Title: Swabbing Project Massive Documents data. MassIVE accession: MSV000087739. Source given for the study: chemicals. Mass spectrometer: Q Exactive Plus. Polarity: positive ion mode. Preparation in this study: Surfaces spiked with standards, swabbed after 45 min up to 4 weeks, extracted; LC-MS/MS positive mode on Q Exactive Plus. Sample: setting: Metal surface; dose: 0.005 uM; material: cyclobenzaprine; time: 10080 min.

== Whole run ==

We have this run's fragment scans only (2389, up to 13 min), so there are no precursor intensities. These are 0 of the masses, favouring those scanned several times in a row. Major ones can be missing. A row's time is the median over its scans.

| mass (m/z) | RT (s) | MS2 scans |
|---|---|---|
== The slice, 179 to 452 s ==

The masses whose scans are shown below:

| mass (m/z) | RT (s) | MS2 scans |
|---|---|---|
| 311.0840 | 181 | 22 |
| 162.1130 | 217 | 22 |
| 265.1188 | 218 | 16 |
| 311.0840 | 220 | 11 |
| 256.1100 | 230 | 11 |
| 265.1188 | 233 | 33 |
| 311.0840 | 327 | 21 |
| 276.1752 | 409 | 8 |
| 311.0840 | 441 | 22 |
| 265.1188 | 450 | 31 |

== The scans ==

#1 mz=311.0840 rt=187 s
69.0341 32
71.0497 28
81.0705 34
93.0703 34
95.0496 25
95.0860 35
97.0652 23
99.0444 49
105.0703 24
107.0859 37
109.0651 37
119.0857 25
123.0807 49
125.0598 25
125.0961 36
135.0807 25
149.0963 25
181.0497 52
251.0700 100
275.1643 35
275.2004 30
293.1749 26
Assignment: Small ions: 119.0857 C9H11+, 107.0859 C8H11+, 105.0703 C8H9+, 95.0860 C7H11+, 93.0703 C7H9+, 81.0705 C6H9+, 71.0497 C4H7O+, 69.0341 C4H5O+. No formula scored well. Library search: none.

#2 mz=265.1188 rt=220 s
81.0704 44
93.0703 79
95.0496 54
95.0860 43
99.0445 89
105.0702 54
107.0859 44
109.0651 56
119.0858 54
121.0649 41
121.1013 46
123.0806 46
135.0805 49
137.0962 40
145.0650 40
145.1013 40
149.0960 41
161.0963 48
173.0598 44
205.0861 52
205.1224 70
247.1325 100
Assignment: Composition C13H17N2O4+; not identified further. (p = 0.98). Likely class: Carboxylic acids and derivatives. A better scan would help confirm this.
Fragment ions:
m/z 81.0704 C6H9+
m/z 93.0703 C7H9+
m/z 95.0496 C6H7O+
m/z 95.0860 C7H11+
m/z 99.0445 C5H7O2+
m/z 105.0702 C8H9+
m/z 107.0859 C8H11+
m/z 109.0651 C7H9O+
m/z 119.0858 C9H11+
m/z 121.0649 C8H9O+
m/z 121.1013 C9H13+
m/z 123.0806 C8H11O+
m/z 135.0805 C9H11O+
m/z 137.0962 C9H13O+
m/z 145.0650 C10H9O+
m/z 145.1013 C11H13+
m/z 149.0960 C10H13O+
m/z 161.0963 C11H13O+
m/z 173.0598 C11H9O2+ loss of C2H8N2O2
m/z 205.0861 C12H13O3+ loss of CH4N2O

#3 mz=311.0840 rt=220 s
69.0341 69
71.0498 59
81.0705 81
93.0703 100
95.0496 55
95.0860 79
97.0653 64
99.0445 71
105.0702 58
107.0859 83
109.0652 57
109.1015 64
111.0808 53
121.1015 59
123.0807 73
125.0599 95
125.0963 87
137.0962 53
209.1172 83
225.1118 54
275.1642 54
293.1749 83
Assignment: [M+H]+ of C12H14N4O4S; probably Sulfadimethoxine, COc1cc(NS(=O)(=O)c2ccc(N)cc2)nc(OC)n1 or a near isomer. A better scan would help confirm this. (p = 0.81).
Structure candidates for C12H14N4O4S [M+H]+, most likely first:
Sulfadimethoxine, COc1cc(NS(=O)(=O)c2ccc(N)cc2)nc(OC)n1 0.35
Sulfadoxine, COc1ncnc(NS(=O)(=O)c2ccc(N)cc2)c1OC 0.07
sulphamoprine, COc1cc(OC)nc(NS(=O)(=O)c2ccc(N)cc2)n1 0.05
other 0.53
Fragment ions:
m/z 69.0341 C4H5O+
m/z 71.0498 C4H7O+
m/z 81.0705 C6H9+
m/z 93.0703 C7H9+
m/z 95.0496 C6H7O+
m/z 95.0860 C7H11+
m/z 97.0653 C6H9O+
m/z 99.0445 C5H7O2+
m/z 105.0702 C8H9+
m/z 107.0859 C8H11+
m/z 109.0652 C7H9O+
m/z 109.1015 C8H13+
m/z 111.0808 C7H11O+
m/z 121.1015 C9H13+
m/z 123.0807 C8H11O+
m/z 125.0599 C7H9O2+
m/z 125.0963 C8H13O+
m/z 137.0962 C9H13O+
m/z 209.1172 C10H15N3O2+•
m/z 225.1118 C10H15N3O3+•

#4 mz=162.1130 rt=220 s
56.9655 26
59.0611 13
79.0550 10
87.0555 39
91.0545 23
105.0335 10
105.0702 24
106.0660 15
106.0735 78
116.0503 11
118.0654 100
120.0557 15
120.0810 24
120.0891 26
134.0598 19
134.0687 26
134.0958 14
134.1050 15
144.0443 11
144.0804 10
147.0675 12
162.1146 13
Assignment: Composition C7H16NO3+; not identified further. A better scan would help confirm this. Much of the strong signal is not assigned to this ion.

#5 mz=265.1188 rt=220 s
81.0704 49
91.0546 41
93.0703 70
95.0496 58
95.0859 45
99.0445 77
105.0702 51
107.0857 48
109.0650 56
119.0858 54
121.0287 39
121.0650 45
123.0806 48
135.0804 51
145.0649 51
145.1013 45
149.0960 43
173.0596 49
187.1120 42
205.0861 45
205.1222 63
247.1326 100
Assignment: Composition C13H17N2O4+; not identified further. (p = 0.98). Likely class: Carboxylic acids and derivatives. A better scan would help confirm this.
Fragment ions:
m/z 81.0704 C6H9+
m/z 91.0546 C7H7+
m/z 93.0703 C7H9+
m/z 95.0496 C6H7O+
m/z 95.0859 C7H11+
m/z 99.0445 C5H7O2+
m/z 105.0702 C8H9+
m/z 107.0857 C8H11+
m/z 109.0650 C7H9O+
m/z 119.0858 C9H11+
m/z 121.0287 C7H5O2+
m/z 121.0650 C8H9O+
m/z 123.0806 C8H11O+
m/z 135.0804 C9H11O+
m/z 145.0649 C10H9O+
m/z 145.1013 C11H13+
m/z 149.0960 C10H13O+
m/z 173.0596 C11H9O2+ loss of C2H8N2O2
m/z 205.0861 C12H13O3+ loss of CH4N2O

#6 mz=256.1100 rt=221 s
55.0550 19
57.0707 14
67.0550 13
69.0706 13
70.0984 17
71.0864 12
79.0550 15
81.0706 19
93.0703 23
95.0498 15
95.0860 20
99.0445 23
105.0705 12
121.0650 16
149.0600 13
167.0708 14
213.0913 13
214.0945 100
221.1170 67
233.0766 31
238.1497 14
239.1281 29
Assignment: Small ions: 105.0705 C8H9+, 95.0860 C7H11+, 95.0498 C6H7O+, 93.0703 C7H9+, 81.0706 C6H9+, 79.0550 C6H7+, 71.0864 C5H11+, 69.0706 C5H9+, 67.0550 C5H7+, 57.0707 C4H9+, 55.0550 C4H7+. No formula scored well. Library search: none.

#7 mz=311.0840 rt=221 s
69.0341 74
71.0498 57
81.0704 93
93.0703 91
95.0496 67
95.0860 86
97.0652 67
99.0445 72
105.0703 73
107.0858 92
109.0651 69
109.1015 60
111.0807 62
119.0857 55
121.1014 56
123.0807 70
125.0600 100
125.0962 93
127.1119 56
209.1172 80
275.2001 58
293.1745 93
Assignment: [M+H]+ of C12H14N4O4S; probably Sulfadimethoxine, COc1cc(NS(=O)(=O)c2ccc(N)cc2)nc(OC)n1 or a near isomer. A better scan would help confirm this. (p = 0.79).
Structure candidates for C12H14N4O4S [M+H]+, most likely first:
Sulfadimethoxine, COc1cc(NS(=O)(=O)c2ccc(N)cc2)nc(OC)n1 0.35
Sulfadoxine, COc1ncnc(NS(=O)(=O)c2ccc(N)cc2)c1OC 0.07
sulphamoprine, COc1cc(OC)nc(NS(=O)(=O)c2ccc(N)cc2)n1 0.05
other 0.53
Fragment ions:
m/z 69.0341 C4H5O+
m/z 71.0498 C4H7O+
m/z 81.0704 C6H9+
m/z 93.0703 C7H9+
m/z 95.0496 C6H7O+
m/z 95.0860 C7H11+
m/z 97.0652 C6H9O+
m/z 99.0445 C5H7O2+
m/z 105.0703 C8H9+
m/z 107.0858 C8H11+
m/z 109.0651 C7H9O+
m/z 109.1015 C8H13+
m/z 111.0807 C7H11O+
m/z 119.0857 C9H11+
m/z 121.1014 C9H13+
m/z 123.0807 C8H11O+
m/z 125.0600 C7H9O2+
m/z 125.0962 C8H13O+
m/z 209.1172 C10H15N3O2+•

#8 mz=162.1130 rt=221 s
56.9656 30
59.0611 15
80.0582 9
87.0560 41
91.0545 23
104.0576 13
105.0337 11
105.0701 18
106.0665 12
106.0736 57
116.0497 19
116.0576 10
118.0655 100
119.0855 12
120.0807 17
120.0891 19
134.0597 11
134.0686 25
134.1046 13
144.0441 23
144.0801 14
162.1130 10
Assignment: Composition C7H16NO3+; not identified further. Much of the strong signal is not assigned to this ion.

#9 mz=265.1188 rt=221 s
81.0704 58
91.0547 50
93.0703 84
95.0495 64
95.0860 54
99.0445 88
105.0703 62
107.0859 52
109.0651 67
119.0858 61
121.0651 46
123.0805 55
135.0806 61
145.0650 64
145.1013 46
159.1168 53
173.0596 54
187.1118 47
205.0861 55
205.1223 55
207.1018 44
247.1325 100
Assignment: Composition C13H17N2O4+; not identified further. (p = 0.98). Likely class: Carboxylic acids and derivatives. A better scan would help confirm this.
Fragment ions:
m/z 81.0704 C6H9+
m/z 91.0547 C7H7+
m/z 93.0703 C7H9+
m/z 95.0495 C6H7O+
m/z 95.0860 C7H11+
m/z 99.0445 C5H7O2+
m/z 105.0703 C8H9+
m/z 107.0859 C8H11+
m/z 109.0651 C7H9O+
m/z 119.0858 C9H11+
m/z 121.0651 C8H9O+
m/z 123.0805 C8H11O+
m/z 135.0806 C9H11O+
m/z 145.0650 C10H9O+
m/z 145.1013 C11H13+
m/z 159.1168 C12H15+
m/z 173.0596 C11H9O2+ loss of C2H8N2O2
m/z 205.0861 C12H13O3+ loss of CH4N2O
m/z 207.1018 C12H15O3+ loss of CH2N2O

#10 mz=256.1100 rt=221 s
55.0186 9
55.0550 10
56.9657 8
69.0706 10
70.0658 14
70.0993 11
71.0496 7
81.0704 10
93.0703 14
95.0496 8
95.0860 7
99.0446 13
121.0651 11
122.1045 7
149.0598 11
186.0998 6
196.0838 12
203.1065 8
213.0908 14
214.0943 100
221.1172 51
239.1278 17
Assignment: Small ions: 95.0860 C7H11+, 93.0703 C7H9+, 81.0704 C6H9+, 70.0658 C4H8N+, 69.0706 C5H9+, 55.0550 C4H7+, 55.0186 C3H3O+. No formula scored well. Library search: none.

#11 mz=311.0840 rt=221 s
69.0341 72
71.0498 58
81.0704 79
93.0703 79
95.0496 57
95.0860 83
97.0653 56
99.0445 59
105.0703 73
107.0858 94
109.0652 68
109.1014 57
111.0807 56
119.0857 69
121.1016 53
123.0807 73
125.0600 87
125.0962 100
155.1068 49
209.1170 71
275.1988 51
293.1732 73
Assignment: [M+H]+ of C12H14N4O4S; probably Sulfadimethoxine, COc1cc(NS(=O)(=O)c2ccc(N)cc2)nc(OC)n1 or a near isomer. A better scan would help confirm this. (p = 0.80).
Structure candidates for C12H14N4O4S [M+H]+, most likely first:
Sulfadimethoxine, COc1cc(NS(=O)(=O)c2ccc(N)cc2)nc(OC)n1 0.35
Sulfadoxine, COc1ncnc(NS(=O)(=O)c2ccc(N)cc2)c1OC 0.07
sulphamoprine, COc1cc(OC)nc(NS(=O)(=O)c2ccc(N)cc2)n1 0.05
other 0.53
Fragment ions:
m/z 69.0341 C4H5O+
m/z 71.0498 C4H7O+
m/z 81.0704 C6H9+
m/z 93.0703 C7H9+
m/z 95.0496 C6H7O+
m/z 95.0860 C7H11+
m/z 97.0653 C6H9O+
m/z 99.0445 C5H7O2+
m/z 105.0703 C8H9+
m/z 107.0858 C8H11+
m/z 109.0652 C7H9O+
m/z 109.1014 C8H13+
m/z 111.0807 C7H11O+
m/z 119.0857 C9H11+
m/z 121.1016 C9H13+
m/z 123.0807 C8H11O+
m/z 125.0600 C7H9O2+
m/z 125.0962 C8H13O+
m/z 155.1068 C9H15O2+
m/z 209.1170 C10H15N3O2+•

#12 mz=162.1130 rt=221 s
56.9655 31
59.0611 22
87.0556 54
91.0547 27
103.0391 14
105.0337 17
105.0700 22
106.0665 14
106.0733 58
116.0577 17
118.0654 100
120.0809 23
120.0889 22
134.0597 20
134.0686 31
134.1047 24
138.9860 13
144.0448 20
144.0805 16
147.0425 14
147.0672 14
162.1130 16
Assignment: Composition C7H16NO3+; not identified further. Much of the strong signal is not assigned to this ion.

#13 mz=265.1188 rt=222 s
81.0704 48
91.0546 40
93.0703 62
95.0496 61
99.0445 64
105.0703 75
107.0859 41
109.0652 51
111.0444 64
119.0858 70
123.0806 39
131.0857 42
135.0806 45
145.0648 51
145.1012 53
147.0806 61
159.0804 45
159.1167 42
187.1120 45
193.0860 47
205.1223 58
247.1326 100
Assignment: Composition C13H17N2O4+; not identified further. (p = 0.98). Likely class: Carboxylic acids and derivatives. A better scan would help confirm this.
Fragment ions:
m/z 81.0704 C6H9+
m/z 91.0546 C7H7+
m/z 93.0703 C7H9+
m/z 95.0496 C6H7O+
m/z 99.0445 C5H7O2+
m/z 105.0703 C8H9+
m/z 107.0859 C8H11+
m/z 109.0652 C7H9O+
m/z 111.0444 C6H7O2+
m/z 119.0858 C9H11+
m/z 123.0806 C8H11O+
m/z 131.0857 C10H11+
m/z 135.0806 C9H11O+
m/z 145.0648 C10H9O+
m/z 145.1012 C11H13+
m/z 147.0806 C10H11O+
m/z 159.0804 C11H11O+
m/z 159.1167 C12H15+
m/z 193.0860 C11H13O3+ loss of C2H4N2O

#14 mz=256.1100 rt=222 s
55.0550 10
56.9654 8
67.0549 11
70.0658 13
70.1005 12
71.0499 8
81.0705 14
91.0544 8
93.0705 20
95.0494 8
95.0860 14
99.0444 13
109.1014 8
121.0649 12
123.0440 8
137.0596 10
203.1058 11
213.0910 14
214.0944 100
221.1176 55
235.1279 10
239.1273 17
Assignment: Small ions: 109.1014 C8H13+, 95.0860 C7H11+, 93.0705 C7H9+, 91.0544 C7H7+, 81.0705 C6H9+, 71.0499 C4H7O+, 70.0658 C4H8N+, 67.0549 C5H7+, 55.0550 C4H7+. No formula scored well. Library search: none.

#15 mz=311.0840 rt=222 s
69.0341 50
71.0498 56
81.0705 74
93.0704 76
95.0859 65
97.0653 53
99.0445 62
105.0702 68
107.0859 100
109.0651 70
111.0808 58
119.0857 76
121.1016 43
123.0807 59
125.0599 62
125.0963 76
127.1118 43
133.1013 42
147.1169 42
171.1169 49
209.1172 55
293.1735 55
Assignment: [M+H]+ of C12H14N4O4S; probably Sulfadimethoxine, COc1cc(NS(=O)(=O)c2ccc(N)cc2)nc(OC)n1 or a near isomer. A better scan would help confirm this. (p = 0.82).
Structure candidates for C12H14N4O4S [M+H]+, most likely first:
Sulfadimethoxine, COc1cc(NS(=O)(=O)c2ccc(N)cc2)nc(OC)n1 0.35
Sulfadoxine, COc1ncnc(NS(=O)(=O)c2ccc(N)cc2)c1OC 0.07
sulphamoprine, COc1cc(OC)nc(NS(=O)(=O)c2ccc(N)cc2)n1 0.05
other 0.53
Fragment ions:
m/z 69.0341 C4H5O+
m/z 71.0498 C4H7O+
m/z 81.0705 C6H9+
m/z 93.0704 C7H9+
m/z 95.0859 C7H11+
m/z 97.0653 C6H9O+
m/z 99.0445 C5H7O2+
m/z 105.0702 C8H9+
m/z 107.0859 C8H11+
m/z 109.0651 C7H9O+
m/z 111.0808 C7H11O+
m/z 119.0857 C9H11+
m/z 121.1016 C9H13+
m/z 123.0807 C8H11O+
m/z 125.0599 C7H9O2+
m/z 125.0963 C8H13O+
m/z 133.1013 C10H13+
m/z 209.1172 C10H15N3O2+•

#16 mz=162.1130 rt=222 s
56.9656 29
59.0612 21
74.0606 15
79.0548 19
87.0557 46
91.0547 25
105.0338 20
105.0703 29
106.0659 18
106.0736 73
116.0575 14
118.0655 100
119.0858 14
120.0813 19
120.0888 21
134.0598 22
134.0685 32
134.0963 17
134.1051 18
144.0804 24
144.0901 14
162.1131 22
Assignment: Composition C7H16NO3+; not identified further. A better scan would help confirm this. Much of the strong signal is not assigned to this ion.

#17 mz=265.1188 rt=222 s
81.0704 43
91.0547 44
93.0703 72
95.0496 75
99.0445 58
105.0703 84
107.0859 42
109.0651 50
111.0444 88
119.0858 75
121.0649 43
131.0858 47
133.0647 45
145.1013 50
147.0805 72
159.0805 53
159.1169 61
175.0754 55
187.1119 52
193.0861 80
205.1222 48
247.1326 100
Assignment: Composition C13H17N2O4+; not identified further. (p = 0.93).
Fragment ions:
m/z 81.0704 C6H9+
m/z 91.0547 C7H7+
m/z 93.0703 C7H9+
m/z 95.0496 C6H7O+
m/z 99.0445 C5H7O2+
m/z 105.0703 C8H9+
m/z 107.0859 C8H11+
m/z 109.0651 C7H9O+
m/z 111.0444 C6H7O2+
m/z 119.0858 C9H11+
m/z 121.0649 C8H9O+
m/z 131.0858 C10H11+
m/z 133.0647 C9H9O+
m/z 145.1013 C11H13+
m/z 147.0805 C10H11O+
m/z 159.0805 C11H11O+
m/z 159.1169 C12H15+
m/z 175.0754 C11H11O2+ loss of C2H6N2O2
m/z 193.0861 C11H13O3+ loss of C2H4N2O

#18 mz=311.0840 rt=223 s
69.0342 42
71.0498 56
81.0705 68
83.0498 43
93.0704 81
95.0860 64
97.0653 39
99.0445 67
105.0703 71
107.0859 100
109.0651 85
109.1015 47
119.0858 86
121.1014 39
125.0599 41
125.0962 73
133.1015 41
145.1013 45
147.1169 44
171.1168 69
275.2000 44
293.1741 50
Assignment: [M+H]+ of C12H14N4O4S; probably Sulfadimethoxine, COc1cc(NS(=O)(=O)c2ccc(N)cc2)nc(OC)n1 or a near isomer. (p = 0.84). Likely class: Benzene and substituted derivatives. A better scan would help confirm this.
Structure candidates for C12H14N4O4S [M+H]+, most likely first:
Sulfadimethoxine, COc1cc(NS(=O)(=O)c2ccc(N)cc2)nc(OC)n1 0.35
Sulfadoxine, COc1ncnc(NS(=O)(=O)c2ccc(N)cc2)c1OC 0.07
sulphamoprine, COc1cc(OC)nc(NS(=O)(=O)c2ccc(N)cc2)n1 0.05
other 0.53
Fragment ions:
m/z 69.0342 C4H5O+
m/z 71.0498 C4H7O+
m/z 81.0705 C6H9+
m/z 83.0498 C5H7O+
m/z 93.0704 C7H9+
m/z 95.0860 C7H11+
m/z 97.0653 C6H9O+
m/z 99.0445 C5H7O2+
m/z 105.0703 C8H9+
m/z 107.0859 C8H11+
m/z 109.0651 C7H9O+
m/z 109.1015 C8H13+
m/z 119.0858 C9H11+
m/z 121.1014 C9H13+
m/z 125.0599 C7H9O2+
m/z 125.0962 C8H13O+
m/z 133.1015 C10H13+

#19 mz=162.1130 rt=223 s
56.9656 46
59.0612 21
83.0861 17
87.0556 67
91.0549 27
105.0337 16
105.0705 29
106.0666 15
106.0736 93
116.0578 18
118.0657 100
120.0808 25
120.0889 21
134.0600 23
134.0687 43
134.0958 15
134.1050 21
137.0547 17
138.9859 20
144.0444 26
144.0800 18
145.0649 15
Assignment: Composition C7H16NO3+; not identified further. Much of the strong signal is not assigned to this ion.

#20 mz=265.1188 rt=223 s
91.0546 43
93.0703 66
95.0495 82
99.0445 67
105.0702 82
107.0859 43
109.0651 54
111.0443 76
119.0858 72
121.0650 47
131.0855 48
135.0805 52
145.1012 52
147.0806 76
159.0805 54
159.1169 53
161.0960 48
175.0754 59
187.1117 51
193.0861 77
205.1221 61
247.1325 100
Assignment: Composition C13H17N2O4+; not identified further. (p = 0.93).
Fragment ions:
m/z 91.0546 C7H7+
m/z 93.0703 C7H9+
m/z 95.0495 C6H7O+
m/z 99.0445 C5H7O2+
m/z 105.0702 C8H9+
m/z 107.0859 C8H11+
m/z 109.0651 C7H9O+
m/z 111.0443 C6H7O2+
m/z 119.0858 C9H11+
m/z 121.0650 C8H9O+
m/z 131.0855 C10H11+
m/z 135.0805 C9H11O+
m/z 145.1012 C11H13+
m/z 147.0806 C10H11O+
m/z 159.0805 C11H11O+
m/z 159.1169 C12H15+
m/z 161.0960 C11H13O+
m/z 175.0754 C11H11O2+ loss of C2H6N2O2
m/z 193.0861 C11H13O3+ loss of C2H4N2O

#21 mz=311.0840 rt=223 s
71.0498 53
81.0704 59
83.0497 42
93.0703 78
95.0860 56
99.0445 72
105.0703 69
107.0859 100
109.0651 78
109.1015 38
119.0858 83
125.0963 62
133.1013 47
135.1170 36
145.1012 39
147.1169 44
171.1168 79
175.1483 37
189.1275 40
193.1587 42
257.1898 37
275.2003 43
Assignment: [M+H]+ of C12H14N4O4S; probably Sulfadimethoxine, COc1cc(NS(=O)(=O)c2ccc(N)cc2)nc(OC)n1 or a near isomer. A better scan would help confirm this. (p = 0.82).
Structure candidates for C12H14N4O4S [M+H]+, most likely first:
Sulfadimethoxine, COc1cc(NS(=O)(=O)c2ccc(N)cc2)nc(OC)n1 0.35
Sulfadoxine, COc1ncnc(NS(=O)(=O)c2ccc(N)cc2)c1OC 0.07
sulphamoprine, COc1cc(OC)nc(NS(=O)(=O)c2ccc(N)cc2)n1 0.05
other 0.53
Fragment ions:
m/z 71.0498 C4H7O+
m/z 81.0704 C6H9+
m/z 83.0497 C5H7O+
m/z 93.0703 C7H9+
m/z 95.0860 C7H11+
m/z 99.0445 C5H7O2+
m/z 105.0703 C8H9+
m/z 107.0859 C8H11+
m/z 109.0651 C7H9O+
m/z 109.1015 C8H13+
m/z 119.0858 C9H11+
m/z 125.0963 C8H13O+
m/z 133.1013 C10H13+
m/z 135.1170 C10H15+
m/z 189.1275 C11H15N3+•

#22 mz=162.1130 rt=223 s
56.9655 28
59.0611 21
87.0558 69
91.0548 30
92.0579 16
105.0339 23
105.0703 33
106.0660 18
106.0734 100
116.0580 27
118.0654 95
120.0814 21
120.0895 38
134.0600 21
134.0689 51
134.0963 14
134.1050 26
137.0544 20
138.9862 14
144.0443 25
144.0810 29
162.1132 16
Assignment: Composition C7H16NO3+; not identified further. A better scan would help confirm this. Much of the strong signal is not assigned to this ion.

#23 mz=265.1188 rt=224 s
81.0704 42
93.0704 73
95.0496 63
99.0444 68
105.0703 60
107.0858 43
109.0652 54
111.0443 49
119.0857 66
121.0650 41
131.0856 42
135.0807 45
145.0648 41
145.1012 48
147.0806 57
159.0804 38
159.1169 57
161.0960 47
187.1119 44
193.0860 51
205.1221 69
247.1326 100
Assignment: Composition C13H17N2O4+; not identified further. (p = 0.98). Likely class: Carboxylic acids and derivatives. A better scan would help confirm this.
Fragment ions:
m/z 81.0704 C6H9+
m/z 93.0704 C7H9+
m/z 95.0496 C6H7O+
m/z 99.0444 C5H7O2+
m/z 105.0703 C8H9+
m/z 107.0858 C8H11+
m/z 109.0652 C7H9O+
m/z 111.0443 C6H7O2+
m/z 119.0857 C9H11+
m/z 121.0650 C8H9O+
m/z 131.0856 C10H11+
m/z 135.0807 C9H11O+
m/z 145.0648 C10H9O+
m/z 145.1012 C11H13+
m/z 147.0806 C10H11O+
m/z 159.0804 C11H11O+
m/z 159.1169 C12H15+
m/z 161.0960 C11H13O+
m/z 193.0860 C11H13O3+ loss of C2H4N2O

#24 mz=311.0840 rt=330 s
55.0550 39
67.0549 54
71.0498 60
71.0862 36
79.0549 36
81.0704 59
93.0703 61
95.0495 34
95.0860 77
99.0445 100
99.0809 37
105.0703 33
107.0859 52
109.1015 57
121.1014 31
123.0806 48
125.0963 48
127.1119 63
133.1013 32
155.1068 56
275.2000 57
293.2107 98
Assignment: Small ions: 109.1015 C8H13+, 107.0859 C8H11+, 105.0703 C8H9+, 95.0860 C7H11+, 93.0703 C7H9+, 81.0704 C6H9+, 79.0549 C6H7+, 71.0862 C5H11+, 71.0498 C4H7O+, 67.0549 C5H7+, 55.0550 C4H7+. No formula scored well. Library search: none.

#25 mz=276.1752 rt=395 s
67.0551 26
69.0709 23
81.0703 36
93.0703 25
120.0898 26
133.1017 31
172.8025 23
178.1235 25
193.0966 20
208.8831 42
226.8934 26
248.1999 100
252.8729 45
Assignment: Ion formula probably C20H22N+. A better scan would help confirm this.

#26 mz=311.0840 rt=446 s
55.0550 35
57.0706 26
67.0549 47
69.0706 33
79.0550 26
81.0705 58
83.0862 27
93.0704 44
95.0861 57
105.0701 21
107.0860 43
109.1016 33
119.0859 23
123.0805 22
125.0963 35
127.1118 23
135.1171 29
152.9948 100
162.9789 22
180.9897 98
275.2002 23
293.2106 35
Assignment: Small ions: 119.0859 C9H11+, 109.1016 C8H13+, 107.0860 C8H11+, 105.0701 C8H9+, 95.0861 C7H11+, 93.0704 C7H9+, 83.0862 C6H11+, 81.0705 C6H9+, 79.0550 C6H7+, 69.0706 C5H9+, 67.0549 C5H7+, 57.0706 C4H9+, 55.0550 C4H7+. No formula scored well. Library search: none.

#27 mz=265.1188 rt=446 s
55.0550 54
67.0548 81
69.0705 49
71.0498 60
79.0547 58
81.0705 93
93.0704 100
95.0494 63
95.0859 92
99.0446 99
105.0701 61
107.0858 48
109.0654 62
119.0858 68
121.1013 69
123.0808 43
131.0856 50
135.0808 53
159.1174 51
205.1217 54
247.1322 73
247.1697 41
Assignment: C13H17N2O4+; most likely C13H16N2O4 as [M+H]+. No structure assigned. A better scan would help confirm this. (p = 0.73).
Structure candidates for C13H16N2O4 [M+H]+, most likely first:
Phenylacetylglutamine, NC(=O)CCC(NC(=O)Cc1ccccc1)C(=O)O 0.23
other 0.77
Fragment ions:
m/z 55.0550 C4H7+
m/z 67.0548 C5H7+
m/z 69.0705 C5H9+
m/z 71.0498 C4H7O+
m/z 79.0547 C6H7+
m/z 81.0705 C6H9+
m/z 93.0704 C7H9+
m/z 95.0494 C6H7O+
m/z 95.0859 C7H11+
m/z 99.0446 C5H7O2+
m/z 105.0701 C8H9+
m/z 107.0858 C8H11+
m/z 109.0654 C7H9O+
m/z 119.0858 C9H11+
m/z 121.1013 C9H13+
m/z 123.0808 C8H11O+
m/z 131.0856 C10H11+
m/z 135.0808 C9H11O+
m/z 159.1174 C12H15+

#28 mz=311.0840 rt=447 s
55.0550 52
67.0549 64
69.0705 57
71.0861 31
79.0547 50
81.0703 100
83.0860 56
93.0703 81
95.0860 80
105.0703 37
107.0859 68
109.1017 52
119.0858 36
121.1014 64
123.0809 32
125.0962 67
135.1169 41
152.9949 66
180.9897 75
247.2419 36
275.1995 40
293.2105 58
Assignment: Small ions: 119.0858 C9H11+, 109.1017 C8H13+, 107.0859 C8H11+, 105.0703 C8H9+, 95.0860 C7H11+, 93.0703 C7H9+, 83.0860 C6H11+, 81.0703 C6H9+, 79.0547 C6H7+, 71.0861 C5H11+, 69.0705 C5H9+, 67.0549 C5H7+, 55.0550 C4H7+. Tentative formulas, best first: C18H16O3P+, score 0.44; C19H16ClO2+, score 0.12. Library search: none.

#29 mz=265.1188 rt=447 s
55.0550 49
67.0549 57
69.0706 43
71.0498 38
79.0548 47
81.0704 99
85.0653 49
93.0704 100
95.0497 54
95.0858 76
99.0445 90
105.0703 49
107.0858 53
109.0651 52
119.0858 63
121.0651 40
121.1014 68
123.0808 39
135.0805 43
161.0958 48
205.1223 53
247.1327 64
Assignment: C13H17N2O4+; most likely C13H16N2O4 as [M+H]+. No structure assigned. A better scan would help confirm this. (p = 0.73).
Structure candidates for C13H16N2O4 [M+H]+, most likely first:
Phenylacetylglutamine, NC(=O)CCC(NC(=O)Cc1ccccc1)C(=O)O 0.23
other 0.77
Fragment ions:
m/z 55.0550 C4H7+
m/z 67.0549 C5H7+
m/z 69.0706 C5H9+
m/z 71.0498 C4H7O+
m/z 79.0548 C6H7+
m/z 81.0704 C6H9+
m/z 85.0653 C5H9O+
m/z 93.0704 C7H9+
m/z 95.0497 C6H7O+
m/z 95.0858 C7H11+
m/z 99.0445 C5H7O2+
m/z 105.0703 C8H9+
m/z 107.0858 C8H11+
m/z 109.0651 C7H9O+
m/z 119.0858 C9H11+
m/z 121.0651 C8H9O+
m/z 121.1014 C9H13+
m/z 123.0808 C8H11O+
m/z 135.0805 C9H11O+
m/z 161.0958 C11H13O+

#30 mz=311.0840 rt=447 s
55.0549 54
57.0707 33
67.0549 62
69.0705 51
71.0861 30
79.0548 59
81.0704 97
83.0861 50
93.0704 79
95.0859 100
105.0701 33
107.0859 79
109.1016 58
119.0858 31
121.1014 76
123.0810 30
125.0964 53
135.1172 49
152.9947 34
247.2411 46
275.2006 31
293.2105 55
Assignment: Small ions: 119.0858 C9H11+, 109.1016 C8H13+, 107.0859 C8H11+, 105.0701 C8H9+, 95.0859 C7H11+, 93.0704 C7H9+, 83.0861 C6H11+, 81.0704 C6H9+, 79.0548 C6H7+, 71.0861 C5H11+, 69.0705 C5H9+, 67.0549 C5H7+, 57.0707 C4H9+, 55.0549 C4H7+. Tentative formulas, best first: C18H16O3P+, score 0.40; C19H16ClO2+, score 0.40. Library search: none.

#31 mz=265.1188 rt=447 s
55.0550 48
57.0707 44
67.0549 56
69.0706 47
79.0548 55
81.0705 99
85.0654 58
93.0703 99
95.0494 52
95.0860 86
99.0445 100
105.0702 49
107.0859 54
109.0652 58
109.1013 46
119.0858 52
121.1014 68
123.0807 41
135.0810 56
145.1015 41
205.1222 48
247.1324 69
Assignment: C13H17N2O4+; most likely C13H16N2O4 as [M+H]+. No structure assigned. A better scan would help confirm this. (p = 0.73).
Structure candidates for C13H16N2O4 [M+H]+, most likely first:
Phenylacetylglutamine, NC(=O)CCC(NC(=O)Cc1ccccc1)C(=O)O 0.23
other 0.77
Fragment ions:
m/z 55.0550 C4H7+
m/z 57.0707 C4H9+
m/z 67.0549 C5H7+
m/z 69.0706 C5H9+
m/z 79.0548 C6H7+
m/z 81.0705 C6H9+
m/z 85.0654 C5H9O+
m/z 93.0703 C7H9+
m/z 95.0494 C6H7O+
m/z 95.0860 C7H11+
m/z 99.0445 C5H7O2+
m/z 105.0702 C8H9+
m/z 107.0859 C8H11+
m/z 109.0652 C7H9O+
m/z 109.1013 C8H13+
m/z 119.0858 C9H11+
m/z 121.1014 C9H13+
m/z 123.0807 C8H11O+
m/z 135.0810 C9H11O+
m/z 145.1015 C11H13+

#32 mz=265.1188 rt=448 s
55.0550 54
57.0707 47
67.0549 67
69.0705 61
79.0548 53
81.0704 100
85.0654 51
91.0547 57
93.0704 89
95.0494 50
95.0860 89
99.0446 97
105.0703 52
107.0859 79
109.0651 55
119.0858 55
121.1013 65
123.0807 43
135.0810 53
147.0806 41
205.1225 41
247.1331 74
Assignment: C13H17N2O4+; most likely C13H16N2O4 as [M+H]+. No structure assigned. A better scan would help confirm this. (p = 0.73).
Structure candidates for C13H16N2O4 [M+H]+, most likely first:
Phenylacetylglutamine, NC(=O)CCC(NC(=O)Cc1ccccc1)C(=O)O 0.23
other 0.77
Fragment ions:
m/z 55.0550 C4H7+
m/z 57.0707 C4H9+
m/z 67.0549 C5H7+
m/z 69.0705 C5H9+
m/z 79.0548 C6H7+
m/z 81.0704 C6H9+
m/z 85.0654 C5H9O+
m/z 91.0547 C7H7+
m/z 93.0704 C7H9+
m/z 95.0494 C6H7O+
m/z 95.0860 C7H11+
m/z 99.0446 C5H7O2+
m/z 105.0703 C8H9+
m/z 107.0859 C8H11+
m/z 109.0651 C7H9O+
m/z 119.0858 C9H11+
m/z 121.1013 C9H13+
m/z 123.0807 C8H11O+
m/z 135.0810 C9H11O+
m/z 147.0806 C10H11O+

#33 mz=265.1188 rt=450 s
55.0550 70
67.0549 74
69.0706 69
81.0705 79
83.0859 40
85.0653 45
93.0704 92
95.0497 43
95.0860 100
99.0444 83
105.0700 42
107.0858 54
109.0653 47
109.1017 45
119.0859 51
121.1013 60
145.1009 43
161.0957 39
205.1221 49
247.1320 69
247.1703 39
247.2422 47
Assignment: Likely Phenylacetylglutamine, NC(=O)CCC(NC(=O)Cc1ccccc1)C(=O)O (C13H16N2O4, [M+H]+). (p = 0.75). Likely class: Carboxylic acids and derivatives. A better scan would help confirm this.
Structure candidates for C13H16N2O4 [M+H]+, most likely first:
Phenylacetylglutamine, NC(=O)CCC(NC(=O)Cc1ccccc1)C(=O)O 0.75
other 0.25
Fragment ions:
m/z 55.0550 C4H7+
m/z 67.0549 C5H7+
m/z 69.0706 C5H9+
m/z 81.0705 C6H9+
m/z 83.0859 C6H11+
m/z 85.0653 C5H9O+
m/z 93.0704 C7H9+ from *Cc1ccccc1
m/z 95.0497 C6H7O+
m/z 95.0860 C7H11+
m/z 99.0444 C5H7O2+
m/z 105.0700 C8H9+
m/z 107.0858 C8H11+
m/z 109.0653 C7H9O+
m/z 109.1017 C8H13+
m/z 119.0859 C9H11+
m/z 121.1013 C9H13+
m/z 145.1009 C11H13+
m/z 161.0957 C11H13O+

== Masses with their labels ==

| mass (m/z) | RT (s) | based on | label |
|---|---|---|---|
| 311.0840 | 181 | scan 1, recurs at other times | no label (perhaps background, or a peak's tail) |
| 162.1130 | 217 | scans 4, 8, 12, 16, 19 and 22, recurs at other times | probably C7H16NO3+ (the spectrum may be mixed) (perhaps background, or a peak's tail) |
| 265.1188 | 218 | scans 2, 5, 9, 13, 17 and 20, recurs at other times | probably C13H17N2O4+ (perhaps background, or a peak's tail) |
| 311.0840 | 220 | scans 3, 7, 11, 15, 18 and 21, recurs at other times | likely Sulfadimethoxine or an isomer, C12H14N4O4S [M+H]+, often an added standard (perhaps background, or a peak's tail) |
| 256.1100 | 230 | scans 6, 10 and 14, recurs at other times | no label (perhaps background, or a peak's tail) |
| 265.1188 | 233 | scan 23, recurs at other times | probably C13H17N2O4+ (perhaps background, or a peak's tail) |
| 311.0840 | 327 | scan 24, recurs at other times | no label (perhaps background, or a peak's tail) |
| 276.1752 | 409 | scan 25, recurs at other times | tentatively C20H22N+ (perhaps background, or a peak's tail) |
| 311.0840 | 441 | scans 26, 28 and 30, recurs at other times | no label (perhaps background, or a peak's tail) |
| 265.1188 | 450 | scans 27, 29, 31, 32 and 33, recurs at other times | likely Phenylacetylglutamine, C13H16N2O4 [M+H]+ (perhaps background, or a peak's tail) |